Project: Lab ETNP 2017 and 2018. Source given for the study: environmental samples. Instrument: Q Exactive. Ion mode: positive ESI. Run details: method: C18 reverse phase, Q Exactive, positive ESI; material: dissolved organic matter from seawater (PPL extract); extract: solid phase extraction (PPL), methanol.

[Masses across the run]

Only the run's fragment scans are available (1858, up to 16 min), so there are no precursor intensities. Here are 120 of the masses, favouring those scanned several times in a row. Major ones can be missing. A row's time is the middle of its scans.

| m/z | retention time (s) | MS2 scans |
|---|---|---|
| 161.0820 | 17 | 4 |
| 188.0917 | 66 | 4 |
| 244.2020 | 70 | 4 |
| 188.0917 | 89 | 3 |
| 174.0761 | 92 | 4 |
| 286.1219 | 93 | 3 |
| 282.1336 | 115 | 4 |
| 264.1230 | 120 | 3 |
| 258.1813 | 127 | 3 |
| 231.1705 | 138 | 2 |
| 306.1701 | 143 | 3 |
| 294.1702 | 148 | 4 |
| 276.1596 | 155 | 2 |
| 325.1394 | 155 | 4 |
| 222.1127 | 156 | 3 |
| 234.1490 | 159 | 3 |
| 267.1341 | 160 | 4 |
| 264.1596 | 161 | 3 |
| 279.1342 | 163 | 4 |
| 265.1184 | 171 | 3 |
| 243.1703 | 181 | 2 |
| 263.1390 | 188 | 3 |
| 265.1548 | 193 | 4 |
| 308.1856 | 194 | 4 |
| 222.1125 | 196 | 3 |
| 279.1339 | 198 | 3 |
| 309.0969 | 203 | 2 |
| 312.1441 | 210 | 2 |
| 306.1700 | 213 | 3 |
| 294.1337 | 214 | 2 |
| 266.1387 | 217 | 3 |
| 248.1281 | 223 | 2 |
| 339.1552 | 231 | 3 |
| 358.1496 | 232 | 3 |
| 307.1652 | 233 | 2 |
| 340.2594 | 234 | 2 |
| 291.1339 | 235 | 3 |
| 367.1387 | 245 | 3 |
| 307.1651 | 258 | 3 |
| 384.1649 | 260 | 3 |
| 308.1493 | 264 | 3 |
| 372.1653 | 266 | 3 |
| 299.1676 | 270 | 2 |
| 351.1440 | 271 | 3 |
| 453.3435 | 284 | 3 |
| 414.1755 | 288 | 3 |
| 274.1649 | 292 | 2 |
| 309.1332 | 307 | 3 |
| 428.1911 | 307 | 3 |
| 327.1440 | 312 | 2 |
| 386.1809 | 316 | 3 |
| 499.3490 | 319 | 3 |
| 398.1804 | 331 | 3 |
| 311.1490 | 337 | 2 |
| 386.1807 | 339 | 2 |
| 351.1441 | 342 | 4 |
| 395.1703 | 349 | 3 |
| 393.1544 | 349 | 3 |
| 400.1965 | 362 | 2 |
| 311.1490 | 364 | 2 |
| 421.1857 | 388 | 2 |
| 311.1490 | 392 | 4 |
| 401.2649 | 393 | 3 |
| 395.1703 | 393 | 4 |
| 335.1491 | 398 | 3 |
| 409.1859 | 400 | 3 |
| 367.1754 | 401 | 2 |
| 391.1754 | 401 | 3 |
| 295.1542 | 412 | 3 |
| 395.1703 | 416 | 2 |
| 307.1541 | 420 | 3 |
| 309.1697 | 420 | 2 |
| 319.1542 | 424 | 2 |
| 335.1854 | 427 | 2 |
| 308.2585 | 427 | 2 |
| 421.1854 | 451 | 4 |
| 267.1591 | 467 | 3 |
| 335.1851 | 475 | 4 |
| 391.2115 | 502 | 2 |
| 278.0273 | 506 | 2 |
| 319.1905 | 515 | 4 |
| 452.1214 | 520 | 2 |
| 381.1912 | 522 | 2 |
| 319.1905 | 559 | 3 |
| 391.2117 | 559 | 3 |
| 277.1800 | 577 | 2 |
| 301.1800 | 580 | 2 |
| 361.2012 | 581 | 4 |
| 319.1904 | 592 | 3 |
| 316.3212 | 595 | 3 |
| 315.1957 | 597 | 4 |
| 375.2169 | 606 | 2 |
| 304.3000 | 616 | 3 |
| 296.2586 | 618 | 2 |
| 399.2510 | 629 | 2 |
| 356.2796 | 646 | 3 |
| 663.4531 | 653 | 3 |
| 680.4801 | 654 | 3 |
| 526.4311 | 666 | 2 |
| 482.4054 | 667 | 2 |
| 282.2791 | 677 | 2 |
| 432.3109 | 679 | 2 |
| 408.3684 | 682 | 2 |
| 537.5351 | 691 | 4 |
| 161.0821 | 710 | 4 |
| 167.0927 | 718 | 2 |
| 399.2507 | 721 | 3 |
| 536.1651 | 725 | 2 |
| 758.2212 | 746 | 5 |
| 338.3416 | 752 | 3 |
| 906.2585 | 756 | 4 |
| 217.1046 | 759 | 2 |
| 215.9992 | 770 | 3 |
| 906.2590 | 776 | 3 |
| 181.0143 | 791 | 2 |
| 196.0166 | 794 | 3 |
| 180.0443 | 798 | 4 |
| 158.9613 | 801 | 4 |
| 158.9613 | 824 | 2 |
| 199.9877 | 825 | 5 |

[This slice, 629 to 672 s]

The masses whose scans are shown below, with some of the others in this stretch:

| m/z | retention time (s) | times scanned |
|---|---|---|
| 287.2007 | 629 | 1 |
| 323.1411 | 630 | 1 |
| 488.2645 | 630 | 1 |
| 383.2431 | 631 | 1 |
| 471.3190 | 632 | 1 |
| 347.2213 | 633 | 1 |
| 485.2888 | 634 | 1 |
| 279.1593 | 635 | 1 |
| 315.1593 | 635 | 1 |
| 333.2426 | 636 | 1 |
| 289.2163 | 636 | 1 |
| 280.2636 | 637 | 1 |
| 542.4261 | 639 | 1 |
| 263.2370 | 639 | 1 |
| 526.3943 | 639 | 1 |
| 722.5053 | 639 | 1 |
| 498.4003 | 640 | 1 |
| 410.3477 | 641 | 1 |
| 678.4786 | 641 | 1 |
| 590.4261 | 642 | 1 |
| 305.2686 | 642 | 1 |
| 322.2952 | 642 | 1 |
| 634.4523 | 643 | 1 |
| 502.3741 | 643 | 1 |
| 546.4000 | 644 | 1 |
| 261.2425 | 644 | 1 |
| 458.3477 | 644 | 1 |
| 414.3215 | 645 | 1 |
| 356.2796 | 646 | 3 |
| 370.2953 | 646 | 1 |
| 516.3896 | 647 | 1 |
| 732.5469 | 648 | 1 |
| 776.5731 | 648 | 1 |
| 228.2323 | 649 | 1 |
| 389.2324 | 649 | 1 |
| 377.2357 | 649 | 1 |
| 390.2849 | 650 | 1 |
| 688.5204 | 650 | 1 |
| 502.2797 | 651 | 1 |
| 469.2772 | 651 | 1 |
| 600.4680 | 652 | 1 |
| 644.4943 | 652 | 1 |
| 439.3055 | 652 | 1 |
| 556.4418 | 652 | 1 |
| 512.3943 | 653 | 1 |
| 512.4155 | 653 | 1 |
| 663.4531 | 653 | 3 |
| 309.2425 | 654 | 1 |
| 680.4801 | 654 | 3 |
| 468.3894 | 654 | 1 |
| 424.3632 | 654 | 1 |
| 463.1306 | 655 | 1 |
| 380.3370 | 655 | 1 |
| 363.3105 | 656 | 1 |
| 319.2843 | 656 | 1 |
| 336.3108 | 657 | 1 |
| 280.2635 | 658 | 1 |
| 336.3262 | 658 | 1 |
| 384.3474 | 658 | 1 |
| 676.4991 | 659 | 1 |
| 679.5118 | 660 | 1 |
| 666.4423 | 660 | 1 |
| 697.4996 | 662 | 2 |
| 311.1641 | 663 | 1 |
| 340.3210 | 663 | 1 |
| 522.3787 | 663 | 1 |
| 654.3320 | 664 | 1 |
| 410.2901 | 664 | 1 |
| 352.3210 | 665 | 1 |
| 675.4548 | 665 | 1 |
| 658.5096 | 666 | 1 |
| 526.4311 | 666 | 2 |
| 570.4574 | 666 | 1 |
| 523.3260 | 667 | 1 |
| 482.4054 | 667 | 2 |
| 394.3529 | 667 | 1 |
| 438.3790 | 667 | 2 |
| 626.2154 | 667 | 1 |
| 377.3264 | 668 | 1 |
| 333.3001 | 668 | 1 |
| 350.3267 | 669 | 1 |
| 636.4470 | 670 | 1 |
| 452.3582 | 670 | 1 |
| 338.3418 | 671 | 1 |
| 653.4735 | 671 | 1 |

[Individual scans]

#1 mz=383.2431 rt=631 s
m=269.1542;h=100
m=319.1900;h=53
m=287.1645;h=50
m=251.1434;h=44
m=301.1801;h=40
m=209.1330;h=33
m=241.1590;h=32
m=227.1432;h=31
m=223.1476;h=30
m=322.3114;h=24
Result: Tentative composition C21H35O6+.
Peak formulas, by exact mass: 209.1330: C16H17+ | 251.1434: C18H19O+ | 269.1542: C18H21O2+ | 287.1645: C18H23O3+ | 301.1801: C19H25O3+ | 319.1900: C19H27O4+

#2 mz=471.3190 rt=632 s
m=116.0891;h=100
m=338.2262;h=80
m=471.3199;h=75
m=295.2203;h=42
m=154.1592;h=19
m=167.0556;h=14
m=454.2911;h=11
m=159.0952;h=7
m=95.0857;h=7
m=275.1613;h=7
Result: Fragments with one fitting formula: 154.1592 C10H20N+, 95.0857 C7H11+. No formula scored well. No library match.

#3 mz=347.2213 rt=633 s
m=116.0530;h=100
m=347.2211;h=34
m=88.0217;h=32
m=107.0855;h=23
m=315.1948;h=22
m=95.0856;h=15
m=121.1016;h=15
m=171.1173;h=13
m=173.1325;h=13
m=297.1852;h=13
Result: Tentative composition C21H31O4+.
Peak formulas, by exact mass: 95.0856: C7H11+ | 107.0855: C8H11+ | 121.1016: C9H13+ | 171.1173: C13H15+ (loss of C8H16O4) | 173.1325: C13H17+ (loss of C8H14O4) | 297.1852: C20H25O2+ | 315.1948: C20H27O3+ (loss of CH4O) | 347.2211: C21H31O4+ precursor

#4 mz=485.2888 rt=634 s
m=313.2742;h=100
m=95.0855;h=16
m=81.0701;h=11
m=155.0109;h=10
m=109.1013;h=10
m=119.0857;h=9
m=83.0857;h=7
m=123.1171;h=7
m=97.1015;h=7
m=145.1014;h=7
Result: Likely the lipid LPG 16:0 (C22H45O9P, [M+H]+).
Peak formulas, by exact mass: 81.0701: C6H9+ | 83.0857: C6H11+ | 95.0855: C7H11+ | 97.1015: C7H13+ | 109.1013: C8H13+ | 119.0857: C9H11+ | 123.1171: C9H15+ | 145.1014: C11H13+ | 155.0109: C3H8O5P+ | 313.2742: C19H37O3+ (loss of C3H9O6P)

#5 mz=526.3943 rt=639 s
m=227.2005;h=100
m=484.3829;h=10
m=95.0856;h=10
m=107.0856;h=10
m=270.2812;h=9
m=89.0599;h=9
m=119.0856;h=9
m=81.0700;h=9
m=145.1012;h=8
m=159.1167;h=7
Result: Likely formula C26H52O9 ([M+NH4]+, ion C26H56NO9+). This scan alone may not settle the call.
Peak formulas, by exact mass: 81.0700: C6H9+ | 89.0599: C4H9O2+ | 95.0856: C7H11+ | 107.0856: C8H11+ | 119.0856: C9H11+ | 145.1012: C11H13+ | 159.1167: C12H15+ | 227.2005: C14H27O2+
Candidates for C26H52O9 [M+NH4]+, with the chance of each: CCCCCCCCCCCCOCCOCCOCCOCCOCCOCCOCC(=O)O, p=0.15 | other, p=0.85

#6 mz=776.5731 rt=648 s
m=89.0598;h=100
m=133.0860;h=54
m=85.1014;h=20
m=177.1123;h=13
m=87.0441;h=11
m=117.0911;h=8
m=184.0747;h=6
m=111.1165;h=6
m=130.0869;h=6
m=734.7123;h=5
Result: Likely formula C38H78O14 ([M+NH4]+, ion C38H82NO14+). Likely class: Organooxygen compounds.
Peak formulas, by exact mass: 85.1014: C6H13+ | 87.0441: C4H7O2+ | 89.0598: C4H9O2+ | 111.1165: C8H15+ | 117.0911: C6H13O2+ | 133.0860: C6H13O3+ | 177.1123: C8H17O4+

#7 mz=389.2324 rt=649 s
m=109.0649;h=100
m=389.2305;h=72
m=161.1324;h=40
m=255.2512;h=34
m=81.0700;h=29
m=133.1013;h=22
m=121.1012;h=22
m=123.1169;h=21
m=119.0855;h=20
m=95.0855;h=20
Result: Likely formula C23H32O5 ([M+H]+, ion C23H33O5+).
Peak formulas, by exact mass: 81.0700: C6H9+ | 95.0855: C7H11+ | 109.0649: C7H9O+ | 119.0855: C9H11+ | 121.1012: C9H13+ | 123.1169: C9H15+ | 133.1013: C10H13+ | 161.1324: C12H17+ | 389.2305: C23H33O5+ precursor

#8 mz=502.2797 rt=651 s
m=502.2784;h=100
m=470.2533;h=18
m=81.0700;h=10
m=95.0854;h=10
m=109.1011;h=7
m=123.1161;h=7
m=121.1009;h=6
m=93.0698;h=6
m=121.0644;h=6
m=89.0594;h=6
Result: Composition C28H40NO7+; not identified further.
Peak formulas, by exact mass: 81.0700: C6H9+ | 93.0698: C7H9+ | 95.0854: C7H11+ | 109.1011: C8H13+ | 121.0644: C8H9O+ | 121.1009: C9H13+ | 123.1161: C9H15+ | 470.2533: C27H36NO6+ (loss of CH4O) | 502.2784: C28H40NO7+ precursor

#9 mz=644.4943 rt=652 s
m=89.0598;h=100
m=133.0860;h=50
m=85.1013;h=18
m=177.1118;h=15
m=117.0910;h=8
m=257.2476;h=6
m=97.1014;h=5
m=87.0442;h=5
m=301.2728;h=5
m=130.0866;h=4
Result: [M+NH4]+ of C32H66O11; a weak lead is CCCCCCCCCCCCOCCOCCOCCOCCOCCOCCOCCOCCOCCOCCO or something close to it. Likely class: Organooxygen compounds.
Peak formulas, by exact mass: 85.1013: C6H13+ | 87.0442: C4H7O2+ | 89.0598: C4H9O2+ | 97.1014: C7H13+ | 117.0910: C6H13O2+ | 133.0860: C6H13O3+ | 177.1118: C8H17O4+ | 257.2476: C16H33O2+

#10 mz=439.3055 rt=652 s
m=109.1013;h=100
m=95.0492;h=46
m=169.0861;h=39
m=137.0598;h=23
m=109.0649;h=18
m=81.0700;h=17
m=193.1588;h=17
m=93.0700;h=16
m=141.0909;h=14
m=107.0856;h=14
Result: Composition C25H43O6+; not identified further.
Peak formulas, by exact mass: 81.0700: C6H9+ | 93.0700: C7H9+ | 95.0492: C6H7O+ | 107.0856: C8H11+ | 109.0649: C7H9O+ | 109.1013: C8H13+ | 137.0598: C8H9O2+ | 141.0909: C8H13O2+ | 169.0861: C9H13O3+ | 193.1588: C13H21O+

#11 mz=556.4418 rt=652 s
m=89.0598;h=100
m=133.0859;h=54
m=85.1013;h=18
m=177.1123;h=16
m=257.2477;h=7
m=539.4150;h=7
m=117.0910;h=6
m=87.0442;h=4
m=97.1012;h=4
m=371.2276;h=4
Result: [M+NH4]+ of C28H58O9; a weak lead is Octaethylene glycol monododecyl ether, CCCCCCCCCCCCOCCOCCOCCOCCOCCOCCOCCOCCO or something close to it. Likely class: Organooxygen compounds.
Peak formulas, by exact mass: 85.1013: C6H13+ | 87.0442: C4H7O2+ | 89.0598: C4H9O2+ | 97.1012: C7H13+ | 117.0910: C6H13O2+ | 133.0859: C6H13O3+ | 177.1123: C8H17O4+ | 257.2477: C16H33O2+ | 371.2276: C16H35O9+ (loss of C12H27N) | 539.4150: C28H59O9+ (loss of NH3)

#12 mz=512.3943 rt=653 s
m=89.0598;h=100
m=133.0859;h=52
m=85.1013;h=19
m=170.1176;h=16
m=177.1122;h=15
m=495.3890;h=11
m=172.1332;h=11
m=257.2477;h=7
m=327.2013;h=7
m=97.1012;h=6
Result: Tentative composition C29H54NO6+.
Peak formulas, by exact mass: 85.1013: C6H13+ | 97.1012: C7H13+ | 170.1176: C9H16NO2+ | 172.1332: C9H18NO2+ | 257.2477: C16H33O2+

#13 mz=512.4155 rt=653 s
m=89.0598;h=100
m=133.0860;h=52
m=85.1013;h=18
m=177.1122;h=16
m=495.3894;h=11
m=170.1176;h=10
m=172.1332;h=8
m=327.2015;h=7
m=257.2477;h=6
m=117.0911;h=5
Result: Composition C26H58NO8+; not identified further. Likely class: Organooxygen compounds.
Peak formulas, by exact mass: 85.1013: C6H13+ | 89.0598: C4H9O2+ | 117.0911: C6H13O2+ | 133.0860: C6H13O3+ | 170.1176: C9H16NO2+ | 172.1332: C9H18NO2+ | 177.1122: C8H17O4+ | 257.2477: C16H33O2+ | 327.2015: C14H31O8+ (loss of C12H27N) | 495.3894: C26H55O8+ (loss of NH3)

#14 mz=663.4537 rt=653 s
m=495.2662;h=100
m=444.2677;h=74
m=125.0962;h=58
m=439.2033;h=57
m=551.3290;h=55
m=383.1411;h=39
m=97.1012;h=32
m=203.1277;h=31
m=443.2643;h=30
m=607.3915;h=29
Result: [M+H]+ of C42H63O4P; probably Tris(2,4-di-tert-butylphenyl)phosphate, CC(C)(C)c1ccc(OP(=O)(Oc2ccc(C(C)(C)C)cc2C(C)(C)C)Oc2ccc(C(C)(C)C)cc2C(C)(C)C)c(C(C)(C)C)c1 or a near isomer.
Peak formulas, by exact mass: 97.1012: C7H13+ | 125.0962: C8H13O+ | 383.1411: C22H24O4P+ | 439.2033: C26H32O4P+ | 495.2662: C30H40O4P+ (loss of C12H24) | 551.3290: C34H48O4P+ (loss of C8H16) | 607.3915: C38H56O4P+ (loss of C4H8)
Candidates for C42H63O4P [M+H]+, with the chance of each: Tris(2,4-di-tert-butylphenyl)phosphate, CC(C)(C)c1ccc(OP(=O)(Oc2ccc(C(C)(C)C)cc2C(C)(C)C)Oc2ccc(C(C)(C)C)cc2C(C)(C)C)c(C(C)(C)C)c1, p=0.50 | tris(3,5-ditert-butylphenyl) phosphate, CC(C)(C)c1cc(OP(=O)(Oc2cc(C(C)(C)C)cc(C(C)(C)C)c2)Oc2cc(C(C)(C)C)cc(C(C)(C)C)c2)cc(C(C)(C)C)c1, p=0.07 | tris(2,5-ditert-butylphenyl) phosphate, CC(C)(C)c1ccc(C(C)(C)C)c(OP(=O)(Oc2cc(C(C)(C)C)ccc2C(C)(C)C)Oc2cc(C(C)(C)C)ccc2C(C)(C)C)c1, p=0.05 | tris(3,4-ditert-butylphenyl) phosphate, CC(C)(C)c1ccc(OP(=O)(Oc2ccc(C(C)(C)C)c(C(C)(C)C)c2)Oc2ccc(C(C)(C)C)c(C(C)(C)C)c2)cc1C(C)(C)C, p=0.05 | tris(2,3-ditert-butylphenyl) phosphate, CC(C)(C)c1cccc(OP(=O)(Oc2cccc(C(C)(C)C)c2C(C)(C)C)Oc2cccc(C(C)(C)C)c2C(C)(C)C)c1C(C)(C)C, p=0.03 | other, p=0.30

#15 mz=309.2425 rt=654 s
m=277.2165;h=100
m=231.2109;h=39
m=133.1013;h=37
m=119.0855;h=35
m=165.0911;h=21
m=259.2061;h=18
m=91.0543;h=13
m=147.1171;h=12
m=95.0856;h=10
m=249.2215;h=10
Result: Composition C19H33O3+; not identified further.
Peak formulas, by exact mass: 91.0543: C7H7+ | 95.0856: C7H11+ | 119.0855: C9H11+ (loss of C10H22O3) | 133.1013: C10H13+ (loss of C9H20O3) | 147.1171: C11H15+ (loss of C8H18O3) | 165.0911: C10H13O2+ (loss of C9H20O) | 231.2109: C17H27+ (loss of C2H6O3) | 249.2215: C17H29O+ (loss of C2H4O2) | 259.2061: C18H27O+ | 277.2165: C18H29O2+ (loss of CH4O)

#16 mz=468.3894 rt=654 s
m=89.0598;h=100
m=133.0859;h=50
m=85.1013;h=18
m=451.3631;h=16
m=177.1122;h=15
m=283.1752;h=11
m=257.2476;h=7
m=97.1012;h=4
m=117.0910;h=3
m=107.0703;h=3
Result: Likely formula C24H50O7 ([M+NH4]+, ion C24H54NO7+). Likely class: Organooxygen compounds.
Peak formulas, by exact mass: 85.1013: C6H13+ | 257.2476: C16H33O2+ | 283.1752: C12H27O7+ (loss of C12H27N) | 451.3631: C24H51O7+ (loss of NH3)
Candidates for C24H50O7 [M+NH4]+, with the chance of each: Hexaethylene glycol monododecyl ether, CCCCCCCCCCCCOCCOCCOCCOCCOCCOCCO, p=0.38 | CCCCCCCCCCC(C)OCCOCCOCCOCCOCCOCCO (in silico), p=0.05 | other, p=0.57

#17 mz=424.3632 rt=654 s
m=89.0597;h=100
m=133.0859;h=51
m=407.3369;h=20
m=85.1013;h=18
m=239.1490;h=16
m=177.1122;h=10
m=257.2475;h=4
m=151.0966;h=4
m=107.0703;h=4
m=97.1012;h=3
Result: [M+NH4]+ of C22H46O6; probably Laureth-5, CCCCCCCCCCCCOCCOCCOCCOCCOCCO or a near isomer. Likely class: Organooxygen compounds.
Peak formulas, by exact mass: 85.1013: C6H13+ | 151.0966: C6H15O4+ | 239.1490: C10H23O6+ (loss of C12H27N) | 407.3369: C22H47O6+ (loss of NH3)

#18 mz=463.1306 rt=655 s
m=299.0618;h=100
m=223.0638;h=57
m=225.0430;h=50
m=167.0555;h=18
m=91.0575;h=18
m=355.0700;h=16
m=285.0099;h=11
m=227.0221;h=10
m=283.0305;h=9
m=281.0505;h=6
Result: Likely siloxane background ion.

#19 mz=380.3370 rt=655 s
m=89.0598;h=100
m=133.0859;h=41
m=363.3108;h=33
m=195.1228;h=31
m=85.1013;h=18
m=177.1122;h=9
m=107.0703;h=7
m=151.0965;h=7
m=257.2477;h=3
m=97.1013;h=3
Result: [M+NH4]+ of C20H42O5; probably 3,6,9,12-Tetraoxatetracosan-1-ol, CCCCCCCCCCCCOCCOCCOCCOCCO or a near isomer. Likely class: Organooxygen compounds.
Peak formulas, by exact mass: 85.1013: C6H13+ | 107.0703: C4H11O3+ | 151.0965: C6H15O4+ | 195.1228: C8H19O5+ (loss of C12H27N) | 363.3108: C20H43O5+ (loss of NH3)

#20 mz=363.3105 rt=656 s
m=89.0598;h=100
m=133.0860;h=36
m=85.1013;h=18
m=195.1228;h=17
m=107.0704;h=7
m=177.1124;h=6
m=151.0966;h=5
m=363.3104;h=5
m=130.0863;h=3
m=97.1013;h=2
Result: Comes out with scan 19, and together they fit one molecule, C20H42O5, as [M+NH4]+ there and [M+H]+ here. So this ion is probably C20H43O5+.
Peak formulas, by exact mass: 85.1013: C6H13+ | 107.0704: C4H11O3+ | 151.0966: C6H15O4+ | 195.1228: C8H19O5+ (loss of C12H24) | 363.3104: C20H43O5+ precursor

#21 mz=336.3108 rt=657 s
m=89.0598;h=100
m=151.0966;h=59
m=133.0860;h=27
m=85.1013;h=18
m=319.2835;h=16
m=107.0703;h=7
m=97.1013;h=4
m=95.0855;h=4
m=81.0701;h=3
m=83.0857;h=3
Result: [M+NH4]+ of C18H38O4; probably Triethylene Glycol Monododecyl Ether, CCCCCCCCCCCCOCCOCCOCCO or a near isomer. Likely class: Organooxygen compounds.
Peak formulas, by exact mass: 85.1013: C6H13+ | 97.1013: C7H13+ | 107.0703: C4H11O3+ | 151.0966: C6H15O4+ (loss of C12H27N) | 319.2835: C18H39O4+ (loss of NH3)

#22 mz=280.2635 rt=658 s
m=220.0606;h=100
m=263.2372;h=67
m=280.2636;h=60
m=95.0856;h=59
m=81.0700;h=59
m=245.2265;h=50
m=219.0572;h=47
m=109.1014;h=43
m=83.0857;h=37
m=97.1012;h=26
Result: Composition C18H34NO+; not identified further.
Peak formulas, by exact mass: 81.0700: C6H9+ (loss of C12H25NO) | 83.0857: C6H11+ (loss of C12H23NO) | 95.0856: C7H11+ (loss of C11H23NO) | 97.1012: C7H13+ (loss of C11H21NO) | 109.1014: C8H13+ (loss of C10H21NO) | 245.2265: C18H29+ (loss of H2O + NH3) | 263.2372: C18H31O+ (loss of NH3) | 280.2636: C18H34NO+ precursor

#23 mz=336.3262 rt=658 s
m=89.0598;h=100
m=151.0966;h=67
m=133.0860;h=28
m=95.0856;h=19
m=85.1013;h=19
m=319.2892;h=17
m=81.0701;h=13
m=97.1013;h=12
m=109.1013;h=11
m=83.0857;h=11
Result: Composition C22H42NO+; not identified further. Possibly formed in the source. Some main peaks are unassigned, so the spectrum may be mixed.

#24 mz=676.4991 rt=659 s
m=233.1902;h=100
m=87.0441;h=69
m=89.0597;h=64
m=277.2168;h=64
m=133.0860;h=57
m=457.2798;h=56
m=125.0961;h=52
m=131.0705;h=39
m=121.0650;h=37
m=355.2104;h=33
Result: Likely formula C36H66O10 ([M+NH4]+, ion C36H70NO10+).
Peak formulas, by exact mass: 87.0441: C4H7O2+ | 121.0650: C8H9O+ | 125.0961: C8H13O+ | 131.0705: C6H11O3+ | 233.1902: C16H25O+ | 277.2168: C18H29O2+
Candidates for C36H66O10 [M+NH4]+, with the chance of each: CCCCCCCCc1ccc(OCCOCCOCCOCCOCCOCCOCCOCCOCCOCCCC)cc1, p=0.06 | CCCCOCCOCCOCCOCCOCCOCCOCCOCCOCCOc1ccc(C(C)(C)CC(C)(C)C)cc1 (in silico), p=0.06 | CCCCCCCCCCCCc1ccc(OCCOCCOCCOCCOCCOCCOCCOCCOCCO)cc1, p=0.04 | other, p=0.84

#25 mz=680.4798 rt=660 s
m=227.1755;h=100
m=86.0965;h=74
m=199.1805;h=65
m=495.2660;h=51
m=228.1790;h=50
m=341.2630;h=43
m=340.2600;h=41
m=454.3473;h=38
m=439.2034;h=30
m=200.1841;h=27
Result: Elutes with scan 14, and together they fit one molecule, C42H63O4P, as [M+H]+ there and [M+NH4]+ here. The ion is then C42H67NO4P+.

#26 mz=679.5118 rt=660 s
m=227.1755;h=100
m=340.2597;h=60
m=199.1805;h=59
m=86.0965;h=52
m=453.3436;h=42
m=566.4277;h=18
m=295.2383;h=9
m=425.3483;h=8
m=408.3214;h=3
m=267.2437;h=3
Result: Composition C36H67N6O6+; not identified further. Likely class: Carboxylic acids and derivatives.
Peak formulas, by exact mass: 86.0965: C5H12N+ | 199.1805: C11H23N2O+ | 227.1755: C12H23N2O2+ | 295.2383: C17H31N2O2+ | 340.2597: C18H34N3O3+ | 425.3483: C23H45N4O3+ | 453.3436: C24H45N4O4+ | 566.4277: C30H56N5O5+ (loss of C6H11NO)

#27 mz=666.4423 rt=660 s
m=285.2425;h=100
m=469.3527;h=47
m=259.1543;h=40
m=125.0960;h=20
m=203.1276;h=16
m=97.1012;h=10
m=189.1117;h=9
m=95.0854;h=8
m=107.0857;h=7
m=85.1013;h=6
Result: Candidate ion formulas, none certain: C33H64NO12+ 0.74. The first would be C33H60O12 as [M+NH4]+. Under C33H64NO12+: fragments: 469.3527 C27H49O6+, 285.2425 C17H33O3+, 259.1543 C13H23O5+, 203.1276 C10H19O4+, 189.1117 C9H17O4+, 125.0960 C8H13O+, 107.0857 C8H11+, 97.1012 C7H13+, 95.0854 C7H11+, 85.1013 C6H13+. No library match.

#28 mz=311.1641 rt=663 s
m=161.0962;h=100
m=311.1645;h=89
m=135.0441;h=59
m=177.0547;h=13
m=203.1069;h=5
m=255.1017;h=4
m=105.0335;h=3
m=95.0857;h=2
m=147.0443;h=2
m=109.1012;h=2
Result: [M+H]+, C20H22O3, COc1ccc(C(=O)CC(=O)c2ccc(C(C)(C)C)cc2)cc1, Avobenzone [level 2]. Compound class: Phenylpropanoids and polyketides / Linear 1,3-diarylpropanoids.
Peak formulas, by exact mass: 95.0857: C7H11+ | 105.0335: C7H5O+ benzoyl | 109.1012: C8H13+ | 135.0441: C8H7O2+ methylenedioxybenzyl or methoxybenzoyl | 147.0443: C9H7O2+ (loss of C11H16O) | 161.0962: C11H13O+ (piece *C(=O)c1ccc(C(C)(C)C)cc1) | 177.0547: C10H9O3+ (piece *C(=O)CC(=O)c1ccc(OC)cc1) | 203.1069: C13H15O2+ (piece *C(=O)CC(=O)c1ccc(C(C)(C)C)cc1) | 255.1017: C16H15O3+ (piece *c1ccc(C(=O)CC(=O)c2ccc(OC)cc2)cc1) | 311.1645: C20H23O3+ precursor

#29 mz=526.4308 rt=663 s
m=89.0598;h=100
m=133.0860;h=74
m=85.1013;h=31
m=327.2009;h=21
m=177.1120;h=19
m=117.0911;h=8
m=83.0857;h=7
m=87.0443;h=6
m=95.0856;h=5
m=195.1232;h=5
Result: Likely formula C27H56O8 ([M+NH4]+, ion C27H60NO8+). Likely class: Organooxygen compounds.
Peak formulas, by exact mass: 83.0857: C6H11+ | 85.1013: C6H13+ | 87.0443: C4H7O2+ | 95.0856: C7H11+ | 117.0911: C6H13O2+ | 195.1232: C8H19O5+ | 327.2009: C14H31O8+ (loss of C13H29N)
Candidates for C27H56O8 [M+NH4]+, with the chance of each: CCCCCCCCCCCCCOCCOCCOCCOCCOCCOCCOCCO, p=0.19 | CCCCCCCCCCCC(C)OCCOCCOCCOCCOCCOCCOCCO (in silico), p=0.10 | other, p=0.71

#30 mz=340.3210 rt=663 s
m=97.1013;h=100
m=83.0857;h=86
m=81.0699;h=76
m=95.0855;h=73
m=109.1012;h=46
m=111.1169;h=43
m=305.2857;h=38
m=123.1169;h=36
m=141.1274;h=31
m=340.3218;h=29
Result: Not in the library, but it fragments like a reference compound (NCCCCCCCCCCCCCCCC(=O)C1CCCCC1) offset by +1.9793 = +O -CH2. Ion C21H42NO2+, neutral C21H41NO2. The formula is firmer than the structure.
Peak formulas, by exact mass: 81.0699: C6H9+ | 83.0857: C6H11+ | 95.0855: C7H11+ | 97.1013: C7H13+ | 109.1012: C8H13+ | 111.1169: C8H15+ | 123.1169: C9H15+ | 340.3218: C21H42NO2+ precursor

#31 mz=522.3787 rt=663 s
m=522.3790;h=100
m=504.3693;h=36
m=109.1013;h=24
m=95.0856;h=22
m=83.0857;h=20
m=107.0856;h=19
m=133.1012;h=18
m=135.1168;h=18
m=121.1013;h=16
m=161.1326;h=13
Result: Composition C30H52NO6+; not identified further.
Peak formulas, by exact mass: 83.0857: C6H11+ | 95.0856: C7H11+ | 107.0856: C8H11+ | 109.1013: C8H13+ | 121.1013: C9H13+ | 133.1012: C10H13+ | 135.1168: C10H15+ | 161.1326: C12H17+ | 504.3693: C30H50NO5+ (loss of H2O) | 522.3790: C30H52NO6+ precursor

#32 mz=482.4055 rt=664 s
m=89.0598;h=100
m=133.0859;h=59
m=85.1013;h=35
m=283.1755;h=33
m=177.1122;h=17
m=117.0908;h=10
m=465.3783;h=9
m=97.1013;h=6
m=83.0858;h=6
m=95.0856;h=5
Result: Likely formula C25H52O7 ([M+NH4]+, ion C25H56NO7+). Likely class: Organooxygen compounds.
Peak formulas, by exact mass: 83.0858: C6H11+ | 85.1013: C6H13+ | 95.0856: C7H11+ | 97.1013: C7H13+ | 117.0908: C6H13O2+ | 283.1755: C12H27O7+ (loss of C13H29N) | 465.3783: C25H53O7+ (loss of NH3)

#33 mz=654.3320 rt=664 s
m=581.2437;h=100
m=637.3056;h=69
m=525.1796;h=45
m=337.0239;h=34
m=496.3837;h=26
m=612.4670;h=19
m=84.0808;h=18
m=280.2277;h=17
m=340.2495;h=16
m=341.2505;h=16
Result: Tentative composition C33H54NO8P2+. This scan alone may not settle the call.
Peak formulas, by exact mass: 280.2277: C17H30NO2+ | 337.0239: C11H15O8P2+ | 340.2495: C19H34NO4+ | 525.1796: C25H35O8P2+ (loss of C8H19N) | 581.2437: C29H43O8P2+ (loss of C4H11N) | 637.3056: C33H51O8P2+ (loss of NH3)
Candidates for C33H50O8P2 [M+NH4]+, with the chance of each: CC(C)(C)c1ccc(OP2(=O)OCC3(CO2)COP(=O)(Oc2ccc(C(C)(C)C)cc2C(C)(C)C)OC3)c(C(C)(C)C)c1, p=0.37 | other, p=0.63

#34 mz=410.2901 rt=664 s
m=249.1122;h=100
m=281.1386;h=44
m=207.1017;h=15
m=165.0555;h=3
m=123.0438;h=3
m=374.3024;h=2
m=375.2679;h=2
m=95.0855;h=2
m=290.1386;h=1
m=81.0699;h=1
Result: Candidate ion formulas, none certain: C23H40NO5+ 0.23. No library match.

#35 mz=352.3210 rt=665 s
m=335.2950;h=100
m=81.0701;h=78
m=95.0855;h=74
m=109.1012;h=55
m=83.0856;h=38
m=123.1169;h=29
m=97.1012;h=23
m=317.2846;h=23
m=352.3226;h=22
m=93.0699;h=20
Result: Tentatively the lipid FA 22:3 (C22H38O2, [M+NH4]+).
Peak formulas, by exact mass: 81.0701: C6H9+ | 83.0856: C6H11+ | 93.0699: C7H9+ | 95.0855: C7H11+ | 97.1012: C7H13+ | 109.1012: C8H13+ | 123.1169: C9H15+ | 317.2846: C22H37O+ (loss of H2O + NH3) | 335.2950: C22H39O2+ (loss of NH3) | 352.3226: C22H42NO2+ precursor

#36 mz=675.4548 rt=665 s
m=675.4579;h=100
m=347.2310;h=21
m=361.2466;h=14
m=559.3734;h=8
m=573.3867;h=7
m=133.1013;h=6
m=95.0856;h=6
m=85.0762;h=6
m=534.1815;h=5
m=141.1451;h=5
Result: Fragments with one fitting formula: 133.1013 C10H13+, 95.0856 C7H11+, 85.0762 C4H9N2+. No formula scored well. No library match.

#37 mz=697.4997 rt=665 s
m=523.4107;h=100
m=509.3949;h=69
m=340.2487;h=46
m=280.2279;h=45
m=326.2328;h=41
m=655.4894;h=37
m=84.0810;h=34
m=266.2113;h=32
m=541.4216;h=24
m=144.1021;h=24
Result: Neutral losses: C2H2O to 655.4894. Candidate ion formulas, none certain: C38H69N2O9+ 0.61. Under C38H69N2O9+: assigned product ions: 655.4894 C36H67N2O8+, 541.4216 C30H57N2O6+, 523.4107 C30H55N2O5+, 509.3949 C29H53N2O5+, 340.2487 C19H34NO4+, 326.2328 C18H32NO4+, 280.2279 C17H30NO2+, 266.2113 C16H28NO2+, 144.1021 C7H14NO2+, 84.0810 C5H10N+. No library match.

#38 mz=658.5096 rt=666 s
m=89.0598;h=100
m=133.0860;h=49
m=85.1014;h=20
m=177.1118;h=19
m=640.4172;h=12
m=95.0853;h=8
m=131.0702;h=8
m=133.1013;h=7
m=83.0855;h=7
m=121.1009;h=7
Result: [M+NH4]+ of C33H68O11; a weak lead is C13-Alcohol-10-ethoxylate, CCCCCCCCCCCCCOCCOCCOCCOCCOCCOCCOCCOCCOCCOCCO or something close to it. Likely class: Organooxygen compounds.
Peak formulas, by exact mass: 83.0855: C6H11+ | 85.1014: C6H13+ | 89.0598: C4H9O2+ | 95.0853: C7H11+ | 121.1009: C9H13+ | 131.0702: C6H11O3+ | 133.0860: C6H13O3+ | 133.1013: C10H13+ | 177.1118: C8H17O4+
Candidates for C33H68O11 [M+NH4]+, with the chance of each: C13-Alcohol-10-ethoxylate, CCCCCCCCCCCCCOCCOCCOCCOCCOCCOCCOCCOCCOCCOCCO, p=0.41 | CC(C)CCCCCCCCCCOCCOCCOCCOCCOCCOCCOCCOCCOCCOCCO, p=0.05 | other, p=0.54

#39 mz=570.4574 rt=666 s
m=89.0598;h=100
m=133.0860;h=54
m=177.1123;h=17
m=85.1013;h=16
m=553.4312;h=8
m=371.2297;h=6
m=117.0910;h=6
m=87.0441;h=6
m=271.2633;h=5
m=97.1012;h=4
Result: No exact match. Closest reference: Polidocanol, CCCCCCCCCCCCOCCOCCOCCOCCOCCOCCOCCOCCOCCO ([M+NH4]+ 600.4681), shifted by -30.0106 (-CH2O). So [M+NH4]+ of C29H60O9. The formula is firmer than the structure.
Peak formulas, by exact mass: 85.1013: C6H13+ | 87.0441: C4H7O2+ | 89.0598: C4H9O2+ | 97.1012: C7H13+ | 117.0910: C6H13O2+ | 133.0860: C6H13O3+ | 177.1123: C8H17O4+ | 271.2633: C17H35O2+ | 553.4312: C29H61O9+ (loss of NH3)

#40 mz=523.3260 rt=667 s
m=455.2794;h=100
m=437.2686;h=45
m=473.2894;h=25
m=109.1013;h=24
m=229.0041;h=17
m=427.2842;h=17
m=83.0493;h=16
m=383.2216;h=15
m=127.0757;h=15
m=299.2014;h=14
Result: Likely formula C29H46O8 ([M+H]+, ion C29H47O8+).
Peak formulas, by exact mass: 83.0493: C5H7O+ | 109.1013: C8H13+ | 127.0757: C7H11O2+ | 299.2014: C20H27O2+ | 427.2842: C27H39O4+ | 437.2686: C28H37O4+ | 455.2794: C28H39O5+ | 473.2894: C28H41O6+

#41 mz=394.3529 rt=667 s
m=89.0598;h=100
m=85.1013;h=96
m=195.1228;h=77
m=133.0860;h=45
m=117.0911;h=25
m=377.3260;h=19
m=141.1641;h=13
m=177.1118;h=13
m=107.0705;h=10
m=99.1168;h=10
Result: Likely formula C21H44O5 ([M+NH4]+, ion C21H48NO5+). Likely class: Organooxygen compounds.
Peak formulas, by exact mass: 85.1013: C6H13+ | 99.1168: C7H15+ | 107.0705: C4H11O3+ | 117.0911: C6H13O2+ | 141.1641: C10H21+ | 195.1228: C8H19O5+ (loss of C13H29N) | 377.3260: C21H45O5+ (loss of NH3)
Candidates for C21H44O5 [M+NH4]+, with the chance of each: 2-[2-[2-(2-tridecoxyethoxy)ethoxy]ethoxy]ethanol, CCCCCCCCCCCCCOCCOCCOCCOCCO, p=0.27 | CCCCCCCCCCCCOCCCOCCOCCOCCO (in silico), p=0.04 | other, p=0.69

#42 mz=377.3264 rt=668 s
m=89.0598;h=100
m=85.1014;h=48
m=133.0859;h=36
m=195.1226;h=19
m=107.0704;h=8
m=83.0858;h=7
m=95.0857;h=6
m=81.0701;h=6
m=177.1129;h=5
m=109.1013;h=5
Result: Appears at about the same time as scan 41, and together they fit one molecule, C21H44O5, as [M+NH4]+ there and [M+H]+ here. [M+H]+ of C21H44O5; a weak lead is 2-[2-[2-(2-tridecoxyethoxy)ethoxy]ethoxy]ethanol, CCCCCCCCCCCCCOCCOCCOCCOCCO or something close to it. Likely class: Organooxygen compounds.
Peak formulas, by exact mass: 81.0701: C6H9+ | 83.0858: C6H11+ | 85.1014: C6H13+ | 95.0857: C7H11+ | 107.0704: C4H11O3+ | 109.1013: C8H13+ | 195.1226: C8H19O5+ (loss of C13H26)

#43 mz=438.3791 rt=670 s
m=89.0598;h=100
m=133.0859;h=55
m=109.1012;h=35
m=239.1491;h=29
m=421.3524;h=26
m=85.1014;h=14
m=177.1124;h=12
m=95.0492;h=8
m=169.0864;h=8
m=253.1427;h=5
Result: Likely formula C23H48O6 ([M+NH4]+, ion C23H52NO6+). Likely class: Organooxygen compounds.
Peak formulas, by exact mass: 85.1014: C6H13+ | 95.0492: C6H7O+ | 109.1012: C8H13+ | 169.0864: C9H13O3+ | 239.1491: C10H23O6+ (loss of C13H29N) | 421.3524: C23H49O6+ (loss of NH3)

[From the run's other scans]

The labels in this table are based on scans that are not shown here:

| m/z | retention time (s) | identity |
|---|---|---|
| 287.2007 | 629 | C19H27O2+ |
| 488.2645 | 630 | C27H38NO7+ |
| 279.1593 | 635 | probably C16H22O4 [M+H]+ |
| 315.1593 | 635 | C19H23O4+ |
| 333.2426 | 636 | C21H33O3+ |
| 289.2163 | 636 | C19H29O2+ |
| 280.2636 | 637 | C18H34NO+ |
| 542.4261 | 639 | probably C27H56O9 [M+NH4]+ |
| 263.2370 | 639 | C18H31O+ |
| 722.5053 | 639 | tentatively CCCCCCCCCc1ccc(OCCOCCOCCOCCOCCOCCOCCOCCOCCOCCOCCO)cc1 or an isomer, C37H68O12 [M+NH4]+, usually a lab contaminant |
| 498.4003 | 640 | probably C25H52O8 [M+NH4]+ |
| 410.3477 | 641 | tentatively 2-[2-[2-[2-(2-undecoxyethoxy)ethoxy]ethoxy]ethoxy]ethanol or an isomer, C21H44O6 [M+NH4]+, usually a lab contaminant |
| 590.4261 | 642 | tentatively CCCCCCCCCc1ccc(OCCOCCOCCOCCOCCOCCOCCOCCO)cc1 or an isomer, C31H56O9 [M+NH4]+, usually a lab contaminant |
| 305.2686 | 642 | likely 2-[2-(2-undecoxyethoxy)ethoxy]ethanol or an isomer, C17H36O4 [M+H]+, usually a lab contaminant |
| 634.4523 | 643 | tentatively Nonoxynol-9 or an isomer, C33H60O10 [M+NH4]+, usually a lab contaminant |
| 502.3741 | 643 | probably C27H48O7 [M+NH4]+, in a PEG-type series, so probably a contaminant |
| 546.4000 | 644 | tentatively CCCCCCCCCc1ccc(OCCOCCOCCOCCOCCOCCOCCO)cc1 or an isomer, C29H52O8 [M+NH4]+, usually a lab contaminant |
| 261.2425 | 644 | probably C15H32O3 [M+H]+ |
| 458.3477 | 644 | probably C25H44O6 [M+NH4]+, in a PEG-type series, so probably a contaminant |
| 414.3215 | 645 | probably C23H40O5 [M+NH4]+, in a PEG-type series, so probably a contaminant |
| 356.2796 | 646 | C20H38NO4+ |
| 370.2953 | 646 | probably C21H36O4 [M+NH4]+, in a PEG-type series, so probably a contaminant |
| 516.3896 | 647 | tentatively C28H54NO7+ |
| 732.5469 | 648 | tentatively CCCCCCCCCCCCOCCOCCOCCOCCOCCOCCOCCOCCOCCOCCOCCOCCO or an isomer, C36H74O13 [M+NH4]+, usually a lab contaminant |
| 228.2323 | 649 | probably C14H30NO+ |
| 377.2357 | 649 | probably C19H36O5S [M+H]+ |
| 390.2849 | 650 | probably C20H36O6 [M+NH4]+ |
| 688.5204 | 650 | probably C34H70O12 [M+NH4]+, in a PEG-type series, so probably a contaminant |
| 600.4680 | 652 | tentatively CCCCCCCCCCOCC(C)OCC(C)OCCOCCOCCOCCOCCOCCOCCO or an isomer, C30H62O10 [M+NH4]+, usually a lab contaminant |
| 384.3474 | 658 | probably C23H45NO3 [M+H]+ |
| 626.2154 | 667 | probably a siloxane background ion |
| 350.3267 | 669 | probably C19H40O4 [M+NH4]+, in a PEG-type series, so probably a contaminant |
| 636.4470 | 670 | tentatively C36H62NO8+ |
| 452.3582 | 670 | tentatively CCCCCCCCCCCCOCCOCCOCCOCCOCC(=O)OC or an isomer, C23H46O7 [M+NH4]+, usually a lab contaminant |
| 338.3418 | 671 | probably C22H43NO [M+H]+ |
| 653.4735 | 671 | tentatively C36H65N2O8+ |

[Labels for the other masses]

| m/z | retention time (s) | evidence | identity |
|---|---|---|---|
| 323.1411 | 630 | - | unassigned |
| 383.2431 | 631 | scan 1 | tentatively C21H35O6+ |
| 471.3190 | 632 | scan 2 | unassigned |
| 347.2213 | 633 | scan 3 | tentatively C21H31O4+ |
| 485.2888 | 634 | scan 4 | likely LPG 16:0, C22H45O9P [M+H]+ |
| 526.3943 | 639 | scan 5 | probably C26H52O9 [M+NH4]+ |
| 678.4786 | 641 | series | probably an ethoxylated polymer, one of a series with steps of C2H4O |
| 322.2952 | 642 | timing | probably [M+NH4]+ of the molecule that gives 305.2686 (likely 2-[2-(2-undecoxyethoxy)ethoxy]ethanol or an isomer), usually a lab contaminant |
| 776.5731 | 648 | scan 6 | probably C38H78O14 [M+NH4]+, in a PEG-type series, so probably a contaminant |
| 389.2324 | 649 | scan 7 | probably C23H32O5 [M+H]+ |
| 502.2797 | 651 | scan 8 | C28H40NO7+ |
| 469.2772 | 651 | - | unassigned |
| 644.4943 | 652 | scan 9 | tentatively CCCCCCCCCCCCOCCOCCOCCOCCOCCOCCOCCOCCOCCOCCO or an isomer, C32H66O11 [M+NH4]+, usually a lab contaminant |
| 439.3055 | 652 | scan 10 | C25H43O6+ |
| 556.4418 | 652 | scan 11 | tentatively Octaethylene glycol monododecyl ether or an isomer, C28H58O9 [M+NH4]+, usually a lab contaminant |
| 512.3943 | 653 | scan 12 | tentatively C29H54NO6+ |
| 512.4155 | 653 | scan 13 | C26H58NO8+, in a PEG-type series, so probably a contaminant |
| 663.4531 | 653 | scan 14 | likely Tris(2,4-di-tert-butylphenyl)phosphate or an isomer, C42H63O4P [M+H]+, usually a lab contaminant |
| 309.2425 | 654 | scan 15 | C19H33O3+ |
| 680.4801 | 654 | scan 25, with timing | probably [M+NH4]+ of the molecule that gives 663.4531 (likely Tris(2,4-di-tert-butylphenyl)phosphate or an isomer), usually a lab contaminant |
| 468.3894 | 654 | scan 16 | probably C24H50O7 [M+NH4]+, in a PEG-type series, so probably a contaminant |
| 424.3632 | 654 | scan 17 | likely Laureth-5 or an isomer, C22H46O6 [M+NH4]+, usually a lab contaminant |
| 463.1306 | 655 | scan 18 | probably a siloxane background ion |
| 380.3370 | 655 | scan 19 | likely 3,6,9,12-Tetraoxatetracosan-1-ol or an isomer, C20H42O5 [M+NH4]+, usually a lab contaminant |
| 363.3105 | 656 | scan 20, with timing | probably [M+H]+ of the molecule that gives 380.3370 (likely 3,6,9,12-Tetraoxatetracosan-1-ol or an isomer), usually a lab contaminant |
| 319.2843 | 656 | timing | probably [M+H]+ of the molecule that gives 336.3108 (likely Triethylene Glycol Monododecyl Ether or an isomer), usually a lab contaminant |
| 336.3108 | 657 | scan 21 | likely Triethylene Glycol Monododecyl Ether or an isomer, C18H38O4 [M+NH4]+, usually a lab contaminant |
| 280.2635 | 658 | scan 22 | C18H34NO+ |
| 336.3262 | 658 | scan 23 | probably C22H42NO+ (the spectrum may be mixed) |
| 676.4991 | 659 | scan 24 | probably C36H66O10 [M+NH4]+ |
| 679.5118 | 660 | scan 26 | C36H67N6O6+ |
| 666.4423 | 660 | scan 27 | unassigned |
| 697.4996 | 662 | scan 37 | unassigned |
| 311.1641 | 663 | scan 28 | putatively Avobenzone, C20H22O3 [M+H]+ |
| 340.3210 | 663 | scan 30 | C21H42NO2+ |
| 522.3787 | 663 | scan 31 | C30H52NO6+ |
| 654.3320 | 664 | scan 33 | tentatively C33H54NO8P2+ |
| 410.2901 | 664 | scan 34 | unassigned |
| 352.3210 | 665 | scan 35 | tentatively FA 22:3, C22H38O2 [M+NH4]+ |
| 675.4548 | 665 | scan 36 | unassigned |
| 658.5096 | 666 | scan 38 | tentatively C13-Alcohol-10-ethoxylate or an isomer, C33H68O11 [M+NH4]+, usually a lab contaminant |
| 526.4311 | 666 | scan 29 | probably C27H56O8 [M+NH4]+, in a PEG-type series, so probably a contaminant |
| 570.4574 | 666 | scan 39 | probably C29H60O9 [M+NH4]+, in a PEG-type series, so probably a contaminant |
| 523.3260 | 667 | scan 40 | probably C29H46O8 [M+H]+ |
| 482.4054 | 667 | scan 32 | probably C25H52O7 [M+NH4]+, in a PEG-type series, so probably a contaminant |
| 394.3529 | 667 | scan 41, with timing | probably [M+NH4]+ of the molecule that gives 377.3264 (C21H44O5), usually a lab contaminant |
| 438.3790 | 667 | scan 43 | probably C23H48O6 [M+NH4]+, in a PEG-type series, so probably a contaminant |
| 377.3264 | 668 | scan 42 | tentatively 2-[2-[2-(2-tridecoxyethoxy)ethoxy]ethoxy]ethanol or an isomer, C21H44O5 [M+H]+, usually a lab contaminant |
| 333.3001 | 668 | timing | probably [M+H]+ of the molecule that gives 350.3267 (C19H40O4), in a PEG-type series, so probably a contaminant |

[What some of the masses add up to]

- At 642 s, 2 masses probably come from one molecule, likely 2-[2-(2-undecoxyethoxy)ethoxy]ethanol or an isomer (C17H36O4), usually a lab contaminant: 305.2686 [M+H]+ and 322.2952 [M+NH4]+.
- At 653 s, 2 masses probably come from one molecule, likely Tris(2,4-di-tert-butylphenyl)phosphate or an isomer (C42H63O4P), usually a lab contaminant: 663.4531 [M+H]+ and 680.4801 [M+NH4]+.
- At 655 s, 2 masses probably come from one molecule, likely 3,6,9,12-Tetraoxatetracosan-1-ol or an isomer (C20H42O5), usually a lab contaminant: 380.3370 [M+NH4]+ and 363.3105 [M+H]+.
- At 657 s, 2 masses probably come from one molecule, likely Triethylene Glycol Monododecyl Ether or an isomer (C18H38O4), usually a lab contaminant: 336.3108 [M+NH4]+ and 319.2843 [M+H]+.
- At 668 s, 2 masses probably come from one molecule, tentatively 2-[2-[2-(2-tridecoxyethoxy)ethoxy]ethoxy]ethanol or an isomer (C21H44O5), usually a lab contaminant: 377.3264 [M+H]+ and 394.3529 [M+NH4]+.
- At 669 s, 2 masses probably come from one molecule, C19H40O4, in a PEG-type series, so probably a contaminant: 350.3267 [M+NH4]+ and 333.3001 [M+H]+.